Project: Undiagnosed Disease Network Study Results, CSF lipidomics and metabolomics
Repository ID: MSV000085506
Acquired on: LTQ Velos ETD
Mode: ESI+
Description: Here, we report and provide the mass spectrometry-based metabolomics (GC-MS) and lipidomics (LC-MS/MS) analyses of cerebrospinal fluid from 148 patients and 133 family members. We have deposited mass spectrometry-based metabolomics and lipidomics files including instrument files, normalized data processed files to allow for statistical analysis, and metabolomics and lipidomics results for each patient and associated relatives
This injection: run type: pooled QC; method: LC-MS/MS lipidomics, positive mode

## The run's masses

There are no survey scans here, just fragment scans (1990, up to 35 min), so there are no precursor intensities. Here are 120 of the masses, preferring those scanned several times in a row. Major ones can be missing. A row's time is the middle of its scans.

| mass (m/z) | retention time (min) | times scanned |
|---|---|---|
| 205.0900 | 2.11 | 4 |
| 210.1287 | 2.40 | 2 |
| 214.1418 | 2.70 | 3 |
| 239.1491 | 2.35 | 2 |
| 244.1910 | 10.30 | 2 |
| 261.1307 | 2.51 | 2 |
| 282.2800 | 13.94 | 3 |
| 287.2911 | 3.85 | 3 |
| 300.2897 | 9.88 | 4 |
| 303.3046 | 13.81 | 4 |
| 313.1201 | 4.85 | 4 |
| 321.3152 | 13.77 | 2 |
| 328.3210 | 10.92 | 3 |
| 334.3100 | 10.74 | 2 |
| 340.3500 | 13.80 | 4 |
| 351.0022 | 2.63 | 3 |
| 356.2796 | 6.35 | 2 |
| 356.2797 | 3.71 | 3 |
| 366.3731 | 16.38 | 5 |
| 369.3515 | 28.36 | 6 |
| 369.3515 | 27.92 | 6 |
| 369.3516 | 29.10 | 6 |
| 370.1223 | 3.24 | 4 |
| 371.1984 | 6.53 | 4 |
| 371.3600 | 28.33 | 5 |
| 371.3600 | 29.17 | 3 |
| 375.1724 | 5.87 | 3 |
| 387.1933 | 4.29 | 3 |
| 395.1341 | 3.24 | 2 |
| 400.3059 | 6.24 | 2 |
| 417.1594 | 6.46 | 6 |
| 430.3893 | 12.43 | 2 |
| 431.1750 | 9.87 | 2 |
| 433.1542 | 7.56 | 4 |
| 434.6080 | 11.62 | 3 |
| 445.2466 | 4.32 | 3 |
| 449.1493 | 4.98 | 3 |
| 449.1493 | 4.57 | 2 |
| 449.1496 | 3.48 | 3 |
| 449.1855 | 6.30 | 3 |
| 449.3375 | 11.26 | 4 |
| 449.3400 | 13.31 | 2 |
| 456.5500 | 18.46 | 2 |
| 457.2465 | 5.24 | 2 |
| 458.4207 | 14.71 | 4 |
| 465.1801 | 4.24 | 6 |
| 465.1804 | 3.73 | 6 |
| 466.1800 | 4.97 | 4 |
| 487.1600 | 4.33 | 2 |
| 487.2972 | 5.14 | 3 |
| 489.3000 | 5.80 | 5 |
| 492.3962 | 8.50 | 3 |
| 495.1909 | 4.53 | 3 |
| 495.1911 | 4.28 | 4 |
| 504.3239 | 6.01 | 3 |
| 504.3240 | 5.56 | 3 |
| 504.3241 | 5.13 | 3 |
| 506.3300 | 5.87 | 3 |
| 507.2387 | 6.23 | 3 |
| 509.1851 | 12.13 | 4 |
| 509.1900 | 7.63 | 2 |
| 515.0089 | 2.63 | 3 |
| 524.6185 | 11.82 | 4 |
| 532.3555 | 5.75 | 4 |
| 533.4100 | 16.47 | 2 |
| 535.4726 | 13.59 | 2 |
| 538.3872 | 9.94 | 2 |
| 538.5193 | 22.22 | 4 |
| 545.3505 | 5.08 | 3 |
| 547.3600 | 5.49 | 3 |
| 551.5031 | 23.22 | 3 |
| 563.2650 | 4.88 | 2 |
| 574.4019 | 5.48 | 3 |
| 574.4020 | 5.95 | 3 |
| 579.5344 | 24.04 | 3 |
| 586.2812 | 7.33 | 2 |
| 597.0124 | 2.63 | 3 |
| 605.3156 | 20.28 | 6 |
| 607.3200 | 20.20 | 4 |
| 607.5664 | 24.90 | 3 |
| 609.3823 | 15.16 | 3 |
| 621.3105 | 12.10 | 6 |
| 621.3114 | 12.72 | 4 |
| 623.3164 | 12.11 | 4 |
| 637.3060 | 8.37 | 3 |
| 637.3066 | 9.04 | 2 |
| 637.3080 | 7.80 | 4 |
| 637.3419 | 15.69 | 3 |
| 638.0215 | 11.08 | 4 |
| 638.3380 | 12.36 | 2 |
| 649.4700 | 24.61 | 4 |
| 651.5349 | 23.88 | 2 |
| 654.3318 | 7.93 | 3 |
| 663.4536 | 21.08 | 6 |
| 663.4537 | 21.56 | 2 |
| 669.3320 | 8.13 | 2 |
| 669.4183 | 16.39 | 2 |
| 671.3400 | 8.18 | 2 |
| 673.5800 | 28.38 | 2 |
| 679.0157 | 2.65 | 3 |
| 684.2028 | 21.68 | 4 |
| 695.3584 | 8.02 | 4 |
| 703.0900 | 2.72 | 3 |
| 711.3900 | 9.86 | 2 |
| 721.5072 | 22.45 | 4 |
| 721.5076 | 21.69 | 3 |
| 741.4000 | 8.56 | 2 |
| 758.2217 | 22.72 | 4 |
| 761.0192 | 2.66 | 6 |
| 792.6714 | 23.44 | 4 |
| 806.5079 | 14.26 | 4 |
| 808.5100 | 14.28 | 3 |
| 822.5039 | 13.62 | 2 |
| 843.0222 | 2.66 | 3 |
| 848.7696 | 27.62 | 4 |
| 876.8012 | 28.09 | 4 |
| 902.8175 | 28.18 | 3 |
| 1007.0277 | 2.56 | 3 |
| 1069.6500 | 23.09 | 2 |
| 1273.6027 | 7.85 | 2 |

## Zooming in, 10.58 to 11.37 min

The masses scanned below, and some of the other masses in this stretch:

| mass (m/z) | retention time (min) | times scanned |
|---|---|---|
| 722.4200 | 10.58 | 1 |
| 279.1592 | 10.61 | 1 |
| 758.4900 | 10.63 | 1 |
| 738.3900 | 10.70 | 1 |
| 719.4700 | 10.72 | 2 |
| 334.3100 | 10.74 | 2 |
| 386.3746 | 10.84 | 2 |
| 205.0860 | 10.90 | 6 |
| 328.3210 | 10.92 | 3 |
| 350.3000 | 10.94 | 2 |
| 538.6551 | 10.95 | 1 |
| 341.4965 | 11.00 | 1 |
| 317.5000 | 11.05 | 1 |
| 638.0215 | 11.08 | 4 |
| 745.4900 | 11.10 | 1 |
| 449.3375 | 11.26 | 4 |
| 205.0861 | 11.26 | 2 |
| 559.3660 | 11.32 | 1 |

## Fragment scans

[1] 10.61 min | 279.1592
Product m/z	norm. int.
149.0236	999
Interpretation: C16H23O4+; most likely C16H22O4 as [M+H]+. No structure assigned. Likely class: Benzene and substituted derivatives.
Possible structures for C16H22O4 [M+H]+ (probability): Octyl hydrogen phthalate, CCCCCCCCOC(=O)c1ccccc1C(=O)O: 0.28; Dibutyl phthalate, CCCCOC(=O)c1ccccc1C(=O)OCCCC: 0.07; Diisobutyl phthalate, CC(C)COC(=O)c1ccccc1C(=O)OCC(C)C: 0.07; none of these: 0.58
Fragment ions: 149.0236 C8H5O3+

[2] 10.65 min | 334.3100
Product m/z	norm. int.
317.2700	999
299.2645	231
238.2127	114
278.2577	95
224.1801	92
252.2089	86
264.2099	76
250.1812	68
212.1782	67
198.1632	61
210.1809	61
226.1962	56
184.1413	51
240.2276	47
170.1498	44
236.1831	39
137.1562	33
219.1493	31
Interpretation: Best ion formula, uncertain: C22H40NO+.

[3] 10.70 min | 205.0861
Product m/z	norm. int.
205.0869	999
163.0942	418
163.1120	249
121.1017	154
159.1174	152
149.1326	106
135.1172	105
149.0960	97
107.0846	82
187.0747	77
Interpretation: Best ion formula, uncertain: C12H13O3+. This scan alone may not settle the call.

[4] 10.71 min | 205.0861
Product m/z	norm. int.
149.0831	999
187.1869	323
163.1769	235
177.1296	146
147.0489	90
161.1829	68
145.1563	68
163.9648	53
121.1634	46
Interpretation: Best ion formula, uncertain: C12H13O3+. This scan alone may not settle the call. Much of the strong signal is not assigned to this ion.

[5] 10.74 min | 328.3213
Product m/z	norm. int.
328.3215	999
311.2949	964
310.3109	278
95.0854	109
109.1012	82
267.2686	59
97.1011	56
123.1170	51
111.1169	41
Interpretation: [M+H]+ of C20H41NO2; probably NAE 18:0, CCCCCCCCCCCCCCCCCC(=O)NCCO or a near isomer. Likely class: Organonitrogen compounds.
Fragment ions: 95.0854 C7H11+; 97.1011 C7H13+; 109.1012 C8H13+; 111.1169 C8H15+; 123.1170 C9H15+; 267.2686 C18H35O+ (C2H7NO lost); 310.3109 C20H40NO+ (H2O lost); 311.2949 C20H39O2+ (NH3 lost); 328.3215 C20H42NO2+ precursor

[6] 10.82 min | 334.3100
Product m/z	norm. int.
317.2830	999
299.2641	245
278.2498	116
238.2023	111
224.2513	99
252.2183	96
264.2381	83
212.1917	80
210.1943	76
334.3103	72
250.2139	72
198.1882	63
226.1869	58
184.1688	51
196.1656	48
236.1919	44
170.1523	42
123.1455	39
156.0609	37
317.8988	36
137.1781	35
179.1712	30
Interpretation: Best ion formula, uncertain: C22H40NO+.
Fragment ions: 184.1688 C11H22NO+; 317.2830 C22H37O+ (NH3 lost); 334.3103 C22H40NO+ precursor

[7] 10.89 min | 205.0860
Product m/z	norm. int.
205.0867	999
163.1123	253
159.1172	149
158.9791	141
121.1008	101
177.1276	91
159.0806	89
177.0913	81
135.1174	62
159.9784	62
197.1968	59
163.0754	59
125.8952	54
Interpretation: Best ion formula, uncertain: C12H13O3+. This scan alone may not settle the call.

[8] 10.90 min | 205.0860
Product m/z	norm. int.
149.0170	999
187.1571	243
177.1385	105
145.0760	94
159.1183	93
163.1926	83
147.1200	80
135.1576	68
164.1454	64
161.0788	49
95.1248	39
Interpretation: Best ion formula, uncertain: C12H13O3+. This scan alone may not settle the call. Much of the strong signal is not assigned to this ion.

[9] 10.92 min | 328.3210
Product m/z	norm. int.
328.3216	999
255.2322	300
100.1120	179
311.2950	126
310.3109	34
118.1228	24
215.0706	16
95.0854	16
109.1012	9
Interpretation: Composition C20H42NO2+; not identified further. This scan alone may not settle the call.
Fragment ions: 95.0854 C7H11+; 100.1120 C6H14N+; 118.1228 C6H16NO+; 255.2322 C16H31O2+ (C4H11N lost); 310.3109 C20H40NO+ (H2O lost); 311.2950 C20H39O2+ (NH3 lost); 328.3216 C20H42NO2+ precursor

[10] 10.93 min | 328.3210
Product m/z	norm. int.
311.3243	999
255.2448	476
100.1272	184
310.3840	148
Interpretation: Composition C20H42NO2+; not identified further. Much of the strong signal is not assigned to this ion.

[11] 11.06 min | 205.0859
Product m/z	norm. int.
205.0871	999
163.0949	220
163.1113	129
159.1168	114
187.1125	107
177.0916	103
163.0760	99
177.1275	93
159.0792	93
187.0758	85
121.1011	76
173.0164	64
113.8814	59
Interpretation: Best ion formula, uncertain: C12H13O3+. This scan alone may not settle the call.

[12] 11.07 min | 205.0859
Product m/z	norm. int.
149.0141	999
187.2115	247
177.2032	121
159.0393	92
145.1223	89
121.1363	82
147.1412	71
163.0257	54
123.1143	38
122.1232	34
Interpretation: Best ion formula, uncertain: C12H13O3+. This scan alone may not settle the call. Much of the strong signal is not assigned to this ion.

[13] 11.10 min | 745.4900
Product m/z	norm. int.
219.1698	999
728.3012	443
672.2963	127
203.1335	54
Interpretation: Best ion formula, uncertain: C44H65N4O6+. Another ion of the same compound would help confirm this.
Fragment ions: 219.1698 C10H23N2O3+

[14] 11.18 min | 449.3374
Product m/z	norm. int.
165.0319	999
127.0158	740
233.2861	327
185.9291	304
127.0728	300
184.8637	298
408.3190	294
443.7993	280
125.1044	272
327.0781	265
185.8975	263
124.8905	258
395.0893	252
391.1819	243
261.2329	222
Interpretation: Best ion formula, uncertain: C26H45N2O4+. This scan alone may not settle the call.

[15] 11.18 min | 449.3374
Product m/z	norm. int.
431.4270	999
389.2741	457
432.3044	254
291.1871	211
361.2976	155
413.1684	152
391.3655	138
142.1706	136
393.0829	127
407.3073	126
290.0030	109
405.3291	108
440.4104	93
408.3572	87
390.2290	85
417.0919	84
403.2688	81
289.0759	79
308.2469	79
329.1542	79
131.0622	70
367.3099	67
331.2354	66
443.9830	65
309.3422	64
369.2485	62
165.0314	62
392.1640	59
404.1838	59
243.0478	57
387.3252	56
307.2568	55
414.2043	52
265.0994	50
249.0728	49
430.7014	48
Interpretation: Best ion formula, uncertain: C26H45N2O4+. This scan alone may not settle the call.

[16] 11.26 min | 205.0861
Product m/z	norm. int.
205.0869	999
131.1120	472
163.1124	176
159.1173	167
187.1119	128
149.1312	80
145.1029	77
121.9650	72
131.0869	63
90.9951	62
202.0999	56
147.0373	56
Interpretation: Best ion formula, uncertain: C12H13O3+. This scan alone may not settle the call.

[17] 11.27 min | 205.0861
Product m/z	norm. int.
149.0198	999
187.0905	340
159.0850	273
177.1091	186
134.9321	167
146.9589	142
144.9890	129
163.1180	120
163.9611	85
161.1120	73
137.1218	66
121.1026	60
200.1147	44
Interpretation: Best ion formula, uncertain: C12H13O3+. This scan alone may not settle the call. Much of the strong signal is not assigned to this ion.

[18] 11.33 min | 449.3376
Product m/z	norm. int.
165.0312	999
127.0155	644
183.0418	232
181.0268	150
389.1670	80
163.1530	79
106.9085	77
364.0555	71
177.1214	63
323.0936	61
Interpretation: Best ion formula, uncertain: C26H45N2O4+. This scan alone may not settle the call. Much of the strong signal is not assigned to this ion.

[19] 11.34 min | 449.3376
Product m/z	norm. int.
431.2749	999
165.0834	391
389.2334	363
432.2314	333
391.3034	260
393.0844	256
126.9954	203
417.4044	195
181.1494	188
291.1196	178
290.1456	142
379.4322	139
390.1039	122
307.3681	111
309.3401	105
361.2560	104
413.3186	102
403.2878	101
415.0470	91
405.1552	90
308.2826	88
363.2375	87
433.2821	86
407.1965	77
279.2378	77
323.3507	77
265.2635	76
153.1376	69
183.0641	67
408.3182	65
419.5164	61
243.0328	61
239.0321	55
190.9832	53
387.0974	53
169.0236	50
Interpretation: Best ion formula, uncertain: C26H45N2O4+. This scan alone may not settle the call. Much of the strong signal is not assigned to this ion.

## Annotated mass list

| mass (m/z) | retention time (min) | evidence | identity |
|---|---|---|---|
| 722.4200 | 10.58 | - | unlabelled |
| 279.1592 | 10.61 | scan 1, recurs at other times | probably C16H22O4 [M+H]+ (perhaps background, or a peak's tail) |
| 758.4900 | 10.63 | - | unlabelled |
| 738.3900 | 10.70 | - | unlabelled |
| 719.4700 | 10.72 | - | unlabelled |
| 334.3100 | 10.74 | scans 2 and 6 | tentatively C22H40NO+ |
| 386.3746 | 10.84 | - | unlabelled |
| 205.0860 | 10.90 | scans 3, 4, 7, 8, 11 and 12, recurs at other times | tentatively C12H13O3+ (perhaps background, or a peak's tail) |
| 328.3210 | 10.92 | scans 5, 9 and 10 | likely NAE 18:0 or an isomer, C20H41NO2 [M+H]+ |
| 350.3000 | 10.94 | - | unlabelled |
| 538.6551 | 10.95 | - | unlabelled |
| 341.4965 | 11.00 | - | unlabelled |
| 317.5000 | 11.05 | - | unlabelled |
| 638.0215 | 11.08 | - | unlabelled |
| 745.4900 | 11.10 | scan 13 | tentatively C44H65N4O6+ |
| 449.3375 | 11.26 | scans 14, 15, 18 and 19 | tentatively C26H45N2O4+ |
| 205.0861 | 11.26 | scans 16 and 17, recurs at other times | tentatively C12H13O3+ (perhaps background, or a peak's tail) |
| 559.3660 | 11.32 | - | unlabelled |